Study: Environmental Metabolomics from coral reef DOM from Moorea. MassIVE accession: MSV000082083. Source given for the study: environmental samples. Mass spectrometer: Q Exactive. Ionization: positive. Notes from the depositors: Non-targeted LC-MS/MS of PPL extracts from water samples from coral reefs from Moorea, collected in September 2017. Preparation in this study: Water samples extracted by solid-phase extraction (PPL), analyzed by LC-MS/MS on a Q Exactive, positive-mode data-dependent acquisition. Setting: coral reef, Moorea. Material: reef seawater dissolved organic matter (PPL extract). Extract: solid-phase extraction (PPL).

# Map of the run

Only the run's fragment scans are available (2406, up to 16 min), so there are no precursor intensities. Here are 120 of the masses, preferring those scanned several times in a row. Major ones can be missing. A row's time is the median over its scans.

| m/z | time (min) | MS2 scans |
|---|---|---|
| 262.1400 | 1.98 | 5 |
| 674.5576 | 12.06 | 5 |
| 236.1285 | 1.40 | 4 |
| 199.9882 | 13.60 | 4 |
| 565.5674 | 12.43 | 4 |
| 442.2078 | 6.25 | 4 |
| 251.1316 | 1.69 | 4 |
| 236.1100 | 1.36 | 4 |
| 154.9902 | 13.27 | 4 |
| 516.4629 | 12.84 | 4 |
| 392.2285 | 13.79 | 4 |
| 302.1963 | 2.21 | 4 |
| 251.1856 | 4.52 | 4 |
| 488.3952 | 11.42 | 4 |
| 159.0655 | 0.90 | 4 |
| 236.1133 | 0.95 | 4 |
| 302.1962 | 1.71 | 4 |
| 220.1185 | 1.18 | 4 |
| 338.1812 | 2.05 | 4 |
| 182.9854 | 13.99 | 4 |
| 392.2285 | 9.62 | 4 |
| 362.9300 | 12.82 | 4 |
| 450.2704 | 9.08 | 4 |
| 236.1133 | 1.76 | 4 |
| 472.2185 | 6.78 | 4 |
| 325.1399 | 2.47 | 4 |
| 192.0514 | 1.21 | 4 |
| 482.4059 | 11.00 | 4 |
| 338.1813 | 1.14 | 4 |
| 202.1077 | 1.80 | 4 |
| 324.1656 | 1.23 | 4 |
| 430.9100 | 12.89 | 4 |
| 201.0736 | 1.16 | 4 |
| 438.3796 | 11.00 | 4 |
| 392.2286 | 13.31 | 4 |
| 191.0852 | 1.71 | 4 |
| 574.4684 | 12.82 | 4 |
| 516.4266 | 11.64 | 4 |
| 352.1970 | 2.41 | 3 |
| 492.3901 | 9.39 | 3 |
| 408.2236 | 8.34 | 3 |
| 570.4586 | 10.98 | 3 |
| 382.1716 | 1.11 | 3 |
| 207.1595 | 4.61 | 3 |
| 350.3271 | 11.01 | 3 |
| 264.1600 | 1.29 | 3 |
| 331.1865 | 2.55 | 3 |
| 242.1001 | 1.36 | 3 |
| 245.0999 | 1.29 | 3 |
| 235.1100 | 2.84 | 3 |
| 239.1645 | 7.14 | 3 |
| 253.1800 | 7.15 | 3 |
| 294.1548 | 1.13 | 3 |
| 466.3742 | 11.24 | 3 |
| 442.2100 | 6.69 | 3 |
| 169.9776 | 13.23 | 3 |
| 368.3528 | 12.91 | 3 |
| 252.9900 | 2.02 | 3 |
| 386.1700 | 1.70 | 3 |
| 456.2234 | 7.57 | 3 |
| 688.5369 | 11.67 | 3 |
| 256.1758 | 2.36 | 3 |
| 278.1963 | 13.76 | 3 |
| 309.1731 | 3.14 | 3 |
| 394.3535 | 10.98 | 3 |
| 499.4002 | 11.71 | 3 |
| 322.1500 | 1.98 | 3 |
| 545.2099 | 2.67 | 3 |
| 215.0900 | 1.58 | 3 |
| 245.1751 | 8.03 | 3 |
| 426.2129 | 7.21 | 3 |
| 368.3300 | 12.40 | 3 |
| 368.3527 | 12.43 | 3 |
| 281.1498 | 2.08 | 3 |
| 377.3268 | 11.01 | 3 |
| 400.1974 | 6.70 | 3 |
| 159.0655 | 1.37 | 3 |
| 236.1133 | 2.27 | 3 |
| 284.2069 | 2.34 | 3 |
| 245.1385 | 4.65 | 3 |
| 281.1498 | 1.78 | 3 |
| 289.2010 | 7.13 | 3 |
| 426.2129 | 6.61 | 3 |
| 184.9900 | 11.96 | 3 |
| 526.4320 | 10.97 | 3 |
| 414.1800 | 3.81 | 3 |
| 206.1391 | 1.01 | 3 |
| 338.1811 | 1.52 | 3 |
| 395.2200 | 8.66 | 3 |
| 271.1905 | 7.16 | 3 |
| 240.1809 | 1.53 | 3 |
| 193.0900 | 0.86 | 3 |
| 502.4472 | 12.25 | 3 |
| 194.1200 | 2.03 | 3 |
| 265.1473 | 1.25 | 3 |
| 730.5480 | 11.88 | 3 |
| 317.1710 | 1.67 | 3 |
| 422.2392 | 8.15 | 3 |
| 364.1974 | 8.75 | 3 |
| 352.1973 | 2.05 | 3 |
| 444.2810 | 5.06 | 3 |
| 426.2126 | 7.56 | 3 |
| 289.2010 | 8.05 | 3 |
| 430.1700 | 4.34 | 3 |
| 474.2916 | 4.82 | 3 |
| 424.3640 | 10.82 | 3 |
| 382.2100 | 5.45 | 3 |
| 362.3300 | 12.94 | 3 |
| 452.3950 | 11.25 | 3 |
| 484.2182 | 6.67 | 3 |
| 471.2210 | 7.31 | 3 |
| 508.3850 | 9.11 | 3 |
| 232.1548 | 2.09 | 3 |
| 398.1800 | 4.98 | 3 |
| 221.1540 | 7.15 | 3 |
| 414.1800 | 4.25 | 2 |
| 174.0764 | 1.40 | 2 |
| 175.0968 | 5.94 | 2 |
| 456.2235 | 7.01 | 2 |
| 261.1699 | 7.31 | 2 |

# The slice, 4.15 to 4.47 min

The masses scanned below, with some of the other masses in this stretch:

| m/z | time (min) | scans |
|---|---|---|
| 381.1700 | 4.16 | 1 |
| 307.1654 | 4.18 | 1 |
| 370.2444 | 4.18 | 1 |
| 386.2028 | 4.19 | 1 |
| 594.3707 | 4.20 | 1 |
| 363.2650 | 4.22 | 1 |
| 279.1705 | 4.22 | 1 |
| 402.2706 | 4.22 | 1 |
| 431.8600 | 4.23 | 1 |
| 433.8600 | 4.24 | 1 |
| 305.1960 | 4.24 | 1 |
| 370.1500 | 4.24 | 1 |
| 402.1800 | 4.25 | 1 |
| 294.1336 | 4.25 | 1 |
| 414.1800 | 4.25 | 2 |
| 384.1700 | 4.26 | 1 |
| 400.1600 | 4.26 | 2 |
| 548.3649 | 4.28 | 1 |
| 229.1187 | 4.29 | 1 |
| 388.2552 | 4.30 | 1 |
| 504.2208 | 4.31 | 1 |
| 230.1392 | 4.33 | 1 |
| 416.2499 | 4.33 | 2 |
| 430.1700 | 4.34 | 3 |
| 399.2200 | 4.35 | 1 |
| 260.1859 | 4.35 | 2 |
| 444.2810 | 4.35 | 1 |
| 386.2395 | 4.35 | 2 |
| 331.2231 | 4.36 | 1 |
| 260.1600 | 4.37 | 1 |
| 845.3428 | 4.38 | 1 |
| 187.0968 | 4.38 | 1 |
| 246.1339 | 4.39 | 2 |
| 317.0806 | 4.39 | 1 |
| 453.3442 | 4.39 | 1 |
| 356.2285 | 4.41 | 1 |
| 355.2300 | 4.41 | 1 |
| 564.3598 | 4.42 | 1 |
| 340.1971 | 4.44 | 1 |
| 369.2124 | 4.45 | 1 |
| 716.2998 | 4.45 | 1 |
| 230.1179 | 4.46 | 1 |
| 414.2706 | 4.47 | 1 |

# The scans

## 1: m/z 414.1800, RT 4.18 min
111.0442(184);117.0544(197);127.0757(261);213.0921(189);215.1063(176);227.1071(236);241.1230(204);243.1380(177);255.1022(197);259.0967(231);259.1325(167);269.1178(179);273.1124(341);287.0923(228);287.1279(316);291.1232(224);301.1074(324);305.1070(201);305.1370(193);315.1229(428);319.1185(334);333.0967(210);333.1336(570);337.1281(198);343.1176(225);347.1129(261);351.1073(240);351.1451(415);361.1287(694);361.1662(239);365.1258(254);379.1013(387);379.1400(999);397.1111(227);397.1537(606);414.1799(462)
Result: Likely metal adduct ion.

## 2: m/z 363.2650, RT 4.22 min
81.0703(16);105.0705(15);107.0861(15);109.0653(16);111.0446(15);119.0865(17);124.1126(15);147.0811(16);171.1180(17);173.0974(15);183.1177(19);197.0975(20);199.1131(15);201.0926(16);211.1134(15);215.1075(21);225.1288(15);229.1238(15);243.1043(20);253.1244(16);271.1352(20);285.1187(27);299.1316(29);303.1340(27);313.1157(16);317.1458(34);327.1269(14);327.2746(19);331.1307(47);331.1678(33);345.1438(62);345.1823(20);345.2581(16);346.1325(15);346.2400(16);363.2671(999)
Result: By mass alone: 124.1126 C8H14N+, 111.0446 C6H7O2+, 109.0653 C7H9O+, 107.0861 C8H11+, 105.0705 C8H9+, 81.0703 C6H9+. Formula: undetermined. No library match.

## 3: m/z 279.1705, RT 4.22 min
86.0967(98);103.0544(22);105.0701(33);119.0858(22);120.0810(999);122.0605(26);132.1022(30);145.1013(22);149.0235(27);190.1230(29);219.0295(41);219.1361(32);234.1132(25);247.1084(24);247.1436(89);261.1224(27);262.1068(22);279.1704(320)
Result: Tentatively H-Phe-Leu-OH, CC(C)CC(NC(=O)C(N)Cc1ccccc1)C(=O)O or a related isomer (C15H22N2O3, [M+H]+). Likely class: Carboxylic acids and derivatives.
Peaks: 86.0967 C5H12N+ | 120.0810 C8H10N+ | 247.1436 C14H19N2O2+ loss of CH4O | 279.1704 precursor

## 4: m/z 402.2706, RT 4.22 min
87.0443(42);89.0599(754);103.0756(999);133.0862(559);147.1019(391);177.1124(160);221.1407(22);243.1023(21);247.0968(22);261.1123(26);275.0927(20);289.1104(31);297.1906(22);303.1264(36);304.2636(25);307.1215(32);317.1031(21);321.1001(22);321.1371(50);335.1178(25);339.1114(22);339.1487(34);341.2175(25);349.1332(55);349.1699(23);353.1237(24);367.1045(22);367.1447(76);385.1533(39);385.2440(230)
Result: Tentatively COCCOCCOCCOCCOCCOCCOCCOCCO or a related isomer (C17H36O9, [M+NH4]+).
Peaks: 87.0443 C4H7O2+ | 89.0599 C4H9O2+ | 103.0756 C5H11O2+ | 133.0862 C6H13O3+ | 147.1019 C7H15O3+ | 177.1124 C8H17O4+ | 385.2440 C17H37O9+ loss of NH3
Structure candidates for C17H36O9 [M+NH4]+, most likely first: 0.35 COCCOCCOCCOCCOCCOCCOCCOCCO | 0.65 none of these

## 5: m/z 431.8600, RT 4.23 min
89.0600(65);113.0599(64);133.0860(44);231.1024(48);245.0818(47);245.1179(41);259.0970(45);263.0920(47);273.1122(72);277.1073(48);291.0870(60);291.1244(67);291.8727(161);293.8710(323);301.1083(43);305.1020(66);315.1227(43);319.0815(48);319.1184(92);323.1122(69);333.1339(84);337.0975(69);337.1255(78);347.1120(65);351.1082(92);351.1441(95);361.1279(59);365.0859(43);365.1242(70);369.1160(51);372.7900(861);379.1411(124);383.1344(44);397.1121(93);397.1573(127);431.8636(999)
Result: By mass alone: 133.0860 C6H13O3+, 113.0599 C6H9O2+, 89.0600 C4H9O2+. Formula: undetermined. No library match.

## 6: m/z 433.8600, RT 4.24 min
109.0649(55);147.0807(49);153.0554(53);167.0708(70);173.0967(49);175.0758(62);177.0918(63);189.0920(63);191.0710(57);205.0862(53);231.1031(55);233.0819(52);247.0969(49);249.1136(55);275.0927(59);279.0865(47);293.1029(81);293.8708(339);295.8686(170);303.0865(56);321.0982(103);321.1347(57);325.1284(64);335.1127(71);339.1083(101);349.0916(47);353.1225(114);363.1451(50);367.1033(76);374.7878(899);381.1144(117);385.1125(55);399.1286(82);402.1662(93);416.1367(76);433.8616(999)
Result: By mass alone: 167.0708 C9H11O3+, 153.0554 C8H9O3+, 109.0649 C7H9O+. Formula: undetermined. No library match.

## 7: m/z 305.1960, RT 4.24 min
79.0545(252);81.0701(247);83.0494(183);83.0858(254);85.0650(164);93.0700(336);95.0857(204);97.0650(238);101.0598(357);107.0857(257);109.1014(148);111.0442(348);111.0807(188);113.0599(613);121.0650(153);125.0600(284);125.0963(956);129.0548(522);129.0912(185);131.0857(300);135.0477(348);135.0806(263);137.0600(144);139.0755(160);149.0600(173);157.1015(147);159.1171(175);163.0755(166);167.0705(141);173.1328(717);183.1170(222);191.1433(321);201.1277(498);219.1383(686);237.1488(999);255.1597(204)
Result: Likely formula C15H28O6 ([M+H]+, ion C15H29O6+).
Peaks: 79.0545 C6H7+ | 81.0701 C6H9+ | 83.0494 C5H7O+ | 83.0858 C6H11+ | 85.0650 C5H9O+ | 93.0700 C7H9+ | 95.0857 C7H11+ | 97.0650 C6H9O+ | 101.0598 C5H9O2+ | 107.0857 C8H11+ | 109.1014 C8H13+ | 111.0442 C6H7O2+ | 111.0807 C7H11O+ | 113.0599 C6H9O2+ | 121.0650 C8H9O+ | 125.0600 C7H9O2+ | 125.0963 C8H13O+ | 129.0548 C6H9O3+ | 129.0912 C7H13O2+ | 131.0857 C10H11+ | 135.0806 C9H11O+ | 137.0600 C8H9O2+ | 139.0755 C8H11O2+ | 149.0600 C9H9O2+ | 157.1015 C12H13+ | 159.1171 C12H15+ | 163.0755 C10H11O2+ | 167.0705 C9H11O3+ | 173.1328 C13H17+ | 191.1433 C13H19O+ | 201.1277 C14H17O+ | 219.1383 C14H19O2+ | 237.1488 C14H21O3+ | 255.1597 C14H23O4+

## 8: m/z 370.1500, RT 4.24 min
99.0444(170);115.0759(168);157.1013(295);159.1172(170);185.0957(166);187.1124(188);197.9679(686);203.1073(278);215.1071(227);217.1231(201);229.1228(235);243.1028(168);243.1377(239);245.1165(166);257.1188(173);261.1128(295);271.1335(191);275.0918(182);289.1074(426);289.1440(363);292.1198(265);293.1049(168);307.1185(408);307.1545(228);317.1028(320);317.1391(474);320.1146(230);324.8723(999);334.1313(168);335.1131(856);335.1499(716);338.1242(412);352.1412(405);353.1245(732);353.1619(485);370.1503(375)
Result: Tentative composition C17H24NO8+.
Peaks: 99.0444 C5H7O2+ | 115.0759 C6H11O2+ | 157.1013 C12H13+ | 159.1172 C12H15+ | 185.0957 C13H13O+ | 187.1124 C13H15O+ | 203.1073 C13H15O2+ | 215.1071 C14H15O2+ | 217.1231 C14H17O2+ | 229.1228 C15H17O2+ | 243.1028 C15H15O3+ | 243.1377 C16H19O2+ | 261.1128 C15H17O4+ | 275.0918 C15H15O5+ | 289.1074 C16H17O5+ | 307.1185 C16H19O6+ loss of CH5NO2 | 317.1028 C17H17O6+ loss of 2 H2O + NH3 | 335.1131 C17H19O7+ loss of H2O + NH3 | 338.1242 C16H20NO7+ loss of CH4O | 353.1245 C17H21O8+ loss of NH3 | 370.1503 precursor

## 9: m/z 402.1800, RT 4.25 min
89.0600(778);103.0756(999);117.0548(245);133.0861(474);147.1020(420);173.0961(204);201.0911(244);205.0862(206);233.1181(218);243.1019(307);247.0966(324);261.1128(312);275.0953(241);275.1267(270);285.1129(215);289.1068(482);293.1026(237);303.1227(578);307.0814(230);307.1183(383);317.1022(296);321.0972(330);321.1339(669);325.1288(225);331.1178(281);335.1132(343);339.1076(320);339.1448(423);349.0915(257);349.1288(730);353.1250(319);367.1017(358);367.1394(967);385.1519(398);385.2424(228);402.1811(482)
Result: Reads as calcium adduct ion (CaC17H32NO7+).

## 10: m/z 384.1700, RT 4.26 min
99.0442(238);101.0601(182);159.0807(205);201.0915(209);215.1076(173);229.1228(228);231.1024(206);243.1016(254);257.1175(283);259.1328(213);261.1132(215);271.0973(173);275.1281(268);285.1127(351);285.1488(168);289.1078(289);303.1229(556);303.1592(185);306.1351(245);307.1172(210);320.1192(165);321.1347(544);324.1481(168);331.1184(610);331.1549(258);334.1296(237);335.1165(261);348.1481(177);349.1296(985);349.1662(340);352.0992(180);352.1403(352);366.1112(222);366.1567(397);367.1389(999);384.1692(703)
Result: Likely metal adduct ion. This scan alone may not settle the call.

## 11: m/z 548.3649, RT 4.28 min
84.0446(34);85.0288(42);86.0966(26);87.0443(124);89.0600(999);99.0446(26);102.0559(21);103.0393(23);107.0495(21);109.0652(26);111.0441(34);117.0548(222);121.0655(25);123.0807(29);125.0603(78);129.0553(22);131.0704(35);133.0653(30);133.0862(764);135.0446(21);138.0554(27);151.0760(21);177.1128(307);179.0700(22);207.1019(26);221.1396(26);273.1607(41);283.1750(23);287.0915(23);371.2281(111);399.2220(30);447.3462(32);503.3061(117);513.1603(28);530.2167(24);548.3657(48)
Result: Likely formula C24H50O12 ([M+NH4]+, ion C24H54NO12+). Likely class: Organooxygen compounds.
Peaks: 85.0288 C4H5O2+ | 87.0443 C4H7O2+ | 89.0600 C4H9O2+ | 117.0548 C5H9O3+ | 125.0603 C7H9O2+ | 133.0862 C6H13O3+ | 177.1128 C8H17O4+ | 371.2281 C16H35O9+ | 503.3061 C22H47O12+ loss of C2H7N | 548.3657 precursor
Structure candidates for C24H50O12 [M+NH4]+, most likely first: 0.13 CCOCCOCCOCCOCCOCCOCCOCCOCCOCCOCCOCCO (in silico) | 0.87 none of these

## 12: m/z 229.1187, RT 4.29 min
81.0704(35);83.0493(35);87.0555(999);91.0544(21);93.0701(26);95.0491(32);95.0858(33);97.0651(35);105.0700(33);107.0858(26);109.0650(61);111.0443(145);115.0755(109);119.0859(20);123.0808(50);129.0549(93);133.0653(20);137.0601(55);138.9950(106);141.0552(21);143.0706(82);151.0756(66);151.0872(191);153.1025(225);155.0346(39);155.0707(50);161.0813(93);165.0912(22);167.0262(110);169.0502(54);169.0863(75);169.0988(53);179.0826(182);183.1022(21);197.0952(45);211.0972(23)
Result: Likely formula C10H16N2O4 ([M+H]+, ion C10H17N2O4+).
Peaks: 87.0555 C3H7N2O+ | 109.0650 C7H9O+ | 111.0443 C6H7O2+ | 115.0755 C6H11O2+ | 123.0808 C8H11O+ | 129.0549 C6H9O3+ | 137.0601 C8H9O2+ loss of C2H8N2O2 | 143.0706 C7H11O3+ loss of C3H6N2O | 151.0756 C9H11O2+ loss of CH6N2O2 | 151.0872 C8H11N2O+ loss of C2H6O3 | 153.1025 C8H13N2O+ loss of C2H4O3 | 155.0707 C8H11O3+ loss of C2H6N2O | 161.0813 C7H13O4+ loss of C3H4N2 | 169.0502 C8H9O4+ loss of C2H8N2 | 169.0863 C9H13O3+ loss of CH4N2O | 179.0826 C9H11N2O2+

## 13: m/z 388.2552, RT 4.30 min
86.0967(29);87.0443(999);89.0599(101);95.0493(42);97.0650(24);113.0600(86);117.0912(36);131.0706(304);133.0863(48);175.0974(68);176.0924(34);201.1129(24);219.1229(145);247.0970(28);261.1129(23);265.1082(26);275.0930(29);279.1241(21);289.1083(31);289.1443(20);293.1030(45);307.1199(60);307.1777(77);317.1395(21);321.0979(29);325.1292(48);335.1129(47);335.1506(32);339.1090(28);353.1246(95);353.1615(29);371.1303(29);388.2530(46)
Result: Tentatively Octaethylene glycol, OCCOCCOCCOCCOCCOCCOCCOCCO (C16H34O9, [M+NH4]+).
Peaks: 87.0443 C4H7O2+ | 89.0599 C4H9O2+ | 95.0493 C6H7O+ | 113.0600 C6H9O2+ | 131.0706 C6H11O3+ | 133.0863 C6H13O3+ | 175.0974 C8H15O4+ | 388.2530 precursor
Structure candidates for C16H34O9 [M+NH4]+, most likely first: 0.56 Octaethylene glycol, OCCOCCOCCOCCOCCOCCOCCOCCO | 0.44 none of these

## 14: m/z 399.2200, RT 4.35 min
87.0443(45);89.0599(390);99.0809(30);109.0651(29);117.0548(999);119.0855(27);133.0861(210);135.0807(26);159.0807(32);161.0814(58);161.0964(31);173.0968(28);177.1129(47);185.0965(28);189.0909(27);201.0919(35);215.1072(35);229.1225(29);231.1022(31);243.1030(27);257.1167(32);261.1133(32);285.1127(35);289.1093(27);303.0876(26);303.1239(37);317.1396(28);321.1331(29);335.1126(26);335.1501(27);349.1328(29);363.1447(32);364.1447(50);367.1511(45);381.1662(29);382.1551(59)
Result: By mass alone: 161.0814 C7H13O4+, 133.0861 C6H13O3+, 117.0548 C5H9O3+, 89.0599 C4H9O2+. Often a marker: 133.0861 (polyethylene glycol unit), 89.0599 (polyethylene glycol unit); isomers are possible. Tentative formulas, best first: C21H35O5S+ 0.34. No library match.

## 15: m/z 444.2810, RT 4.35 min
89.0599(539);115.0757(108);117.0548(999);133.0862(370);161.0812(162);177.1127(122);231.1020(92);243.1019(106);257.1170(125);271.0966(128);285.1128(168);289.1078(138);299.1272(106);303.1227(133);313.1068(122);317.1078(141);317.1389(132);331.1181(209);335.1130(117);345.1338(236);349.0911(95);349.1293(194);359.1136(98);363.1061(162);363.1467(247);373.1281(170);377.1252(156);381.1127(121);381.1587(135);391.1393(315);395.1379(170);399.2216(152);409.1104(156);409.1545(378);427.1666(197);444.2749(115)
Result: The ion is C19H42NO10+. This scan alone may not settle the call. Much of the strong signal is not assigned to this ion.

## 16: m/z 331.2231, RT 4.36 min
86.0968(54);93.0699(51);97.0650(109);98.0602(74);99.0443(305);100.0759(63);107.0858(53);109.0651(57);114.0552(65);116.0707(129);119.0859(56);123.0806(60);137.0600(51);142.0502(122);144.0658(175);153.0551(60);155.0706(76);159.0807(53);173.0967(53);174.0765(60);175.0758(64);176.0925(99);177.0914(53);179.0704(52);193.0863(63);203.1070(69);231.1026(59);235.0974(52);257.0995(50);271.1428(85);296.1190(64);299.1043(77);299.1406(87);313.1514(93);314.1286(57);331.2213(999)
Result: Tentative composition C16H31N2O5+. The call may need more than this one scan.
Peaks: 86.0968 C5H12N+ | 93.0699 C7H9+ | 97.0650 C6H9O+ | 98.0602 C5H8NO+ | 99.0443 C5H7O2+ | 100.0759 C5H10NO+ | 107.0858 C8H11+ | 109.0651 C7H9O+ | 114.0552 C5H8NO2+ | 116.0707 C5H10NO2+ | 119.0859 C9H11+ | 123.0806 C8H11O+ | 137.0600 C8H9O2+ | 142.0502 C6H8NO3+ | 144.0658 C6H10NO3+ | 153.0551 C8H9O3+ | 155.0706 C8H11O3+ | 159.0807 C11H11O+ | 173.0967 C12H13O+ | 174.0765 C7H12NO4+ | 175.0758 C11H11O2+ | 176.0925 C7H14NO4+ | 177.0914 C11H13O2+ | 179.0704 C10H11O3+ | 203.1070 C13H15O2+ | 271.1428 C13H21NO5+• | 331.2213 precursor

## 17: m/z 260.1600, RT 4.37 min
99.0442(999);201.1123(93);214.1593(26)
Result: By mass alone: 99.0442 C5H7O2+. Tentative formulas, best first: C11H22N3O4+ 0.09. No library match.

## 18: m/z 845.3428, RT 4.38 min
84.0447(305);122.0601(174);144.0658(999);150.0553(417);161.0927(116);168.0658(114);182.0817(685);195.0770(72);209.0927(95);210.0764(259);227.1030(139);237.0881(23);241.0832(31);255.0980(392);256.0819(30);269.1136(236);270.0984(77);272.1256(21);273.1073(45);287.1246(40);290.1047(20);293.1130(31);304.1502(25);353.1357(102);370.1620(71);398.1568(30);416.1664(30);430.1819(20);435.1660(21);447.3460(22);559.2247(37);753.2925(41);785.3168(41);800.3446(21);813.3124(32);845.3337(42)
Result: By mass alone: 168.0658 C8H10NO3+, 161.0927 C6H13N2O3+, 144.0658 C6H10NO3+, 122.0601 C7H8NO+, 84.0447 C4H6NO+. Often a marker: 84.0447 (glutamate or glutamine fragment); isomers are possible. Formula: undetermined. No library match.

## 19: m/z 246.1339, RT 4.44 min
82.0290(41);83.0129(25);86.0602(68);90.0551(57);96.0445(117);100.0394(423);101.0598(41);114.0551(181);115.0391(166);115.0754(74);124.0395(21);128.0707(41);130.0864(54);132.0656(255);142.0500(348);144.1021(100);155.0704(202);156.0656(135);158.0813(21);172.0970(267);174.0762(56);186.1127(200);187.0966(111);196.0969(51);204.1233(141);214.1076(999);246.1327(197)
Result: Likely formula C11H19NO5 ([M+H]+, ion C11H20NO5+).
Peaks: 82.0290 C4H4NO+ | 86.0602 C4H8NO+ | 90.0551 C3H8NO2+ | 96.0445 C5H6NO+ | 100.0394 C4H6NO2+ | 101.0598 C5H9O2+ | 114.0551 C5H8NO2+ | 115.0391 C5H7O3+ | 115.0754 C6H11O2+ | 128.0707 C6H10NO2+ | 130.0864 C6H12NO2+ | 132.0656 C5H10NO3+ | 142.0500 C6H8NO3+ | 144.1021 C7H14NO2+ | 155.0704 C8H11O3+ loss of C3H9NO2 | 156.0656 C7H10NO3+ loss of C4H10O2 | 172.0970 C8H14NO3+ loss of C3H6O2 | 174.0762 C7H12NO4+ loss of C4H8O | 186.1127 C9H16NO3+ loss of C2H4O2 | 187.0966 C9H15O4+ loss of C2H5NO | 196.0969 C10H14NO3+ | 204.1233 C9H18NO4+ loss of C2H2O | 214.1076 C10H16NO4+ loss of CH4O | 246.1327 precursor

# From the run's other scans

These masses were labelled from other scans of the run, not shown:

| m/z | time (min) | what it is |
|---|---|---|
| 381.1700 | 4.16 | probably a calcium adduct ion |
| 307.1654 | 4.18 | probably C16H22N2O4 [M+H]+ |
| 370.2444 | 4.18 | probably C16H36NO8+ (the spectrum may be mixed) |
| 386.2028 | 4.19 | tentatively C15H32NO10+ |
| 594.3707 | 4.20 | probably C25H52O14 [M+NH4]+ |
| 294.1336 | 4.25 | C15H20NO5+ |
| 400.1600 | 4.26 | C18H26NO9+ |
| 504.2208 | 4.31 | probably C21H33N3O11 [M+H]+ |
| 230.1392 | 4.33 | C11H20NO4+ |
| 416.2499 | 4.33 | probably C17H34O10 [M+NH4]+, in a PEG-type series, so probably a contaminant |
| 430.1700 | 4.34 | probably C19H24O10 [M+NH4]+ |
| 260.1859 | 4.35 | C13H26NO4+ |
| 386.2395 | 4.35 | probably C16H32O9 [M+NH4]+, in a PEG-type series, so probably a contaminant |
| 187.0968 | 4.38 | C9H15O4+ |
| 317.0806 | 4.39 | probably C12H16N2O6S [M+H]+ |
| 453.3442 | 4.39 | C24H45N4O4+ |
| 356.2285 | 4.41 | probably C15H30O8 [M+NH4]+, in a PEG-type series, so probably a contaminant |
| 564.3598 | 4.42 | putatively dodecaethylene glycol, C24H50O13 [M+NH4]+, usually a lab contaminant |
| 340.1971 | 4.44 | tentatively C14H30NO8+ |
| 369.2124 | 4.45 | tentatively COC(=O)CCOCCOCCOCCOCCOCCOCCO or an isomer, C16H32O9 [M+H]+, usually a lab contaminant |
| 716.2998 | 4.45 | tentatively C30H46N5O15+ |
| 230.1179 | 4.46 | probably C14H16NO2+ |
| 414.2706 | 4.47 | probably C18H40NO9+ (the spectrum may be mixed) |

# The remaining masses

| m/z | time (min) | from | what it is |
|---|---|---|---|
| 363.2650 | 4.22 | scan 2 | unknown |
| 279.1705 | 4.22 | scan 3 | tentatively H-Phe-Leu-OH or an isomer, C15H22N2O3 [M+H]+ |
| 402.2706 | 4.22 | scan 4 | tentatively COCCOCCOCCOCCOCCOCCOCCOCCO or an isomer, C17H36O9 [M+NH4]+, usually a lab contaminant |
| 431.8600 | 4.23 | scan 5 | unknown |
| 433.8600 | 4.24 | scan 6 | unknown |
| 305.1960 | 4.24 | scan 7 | probably C15H28O6 [M+H]+ |
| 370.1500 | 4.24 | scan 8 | tentatively C17H24NO8+ |
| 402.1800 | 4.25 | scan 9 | probably a calcium adduct ion |
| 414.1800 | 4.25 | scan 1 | probably a metal adduct ion |
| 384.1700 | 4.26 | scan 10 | probably a metal adduct ion |
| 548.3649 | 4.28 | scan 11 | probably C24H50O12 [M+NH4]+, in a PEG-type series, so probably a contaminant |
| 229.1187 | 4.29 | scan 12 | probably C10H16N2O4 [M+H]+ |
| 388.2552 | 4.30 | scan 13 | tentatively Octaethylene glycol, C16H34O9 [M+NH4]+, usually a lab contaminant |
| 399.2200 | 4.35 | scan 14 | unknown |
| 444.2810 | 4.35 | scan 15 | probably C19H42NO10+ (the spectrum may be mixed), in a PEG-type series, so probably a contaminant |
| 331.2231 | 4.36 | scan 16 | tentatively C16H31N2O5+ |
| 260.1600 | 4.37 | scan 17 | unknown |
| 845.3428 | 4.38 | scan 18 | unknown |
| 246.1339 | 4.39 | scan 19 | probably C11H19NO5 [M+H]+ |
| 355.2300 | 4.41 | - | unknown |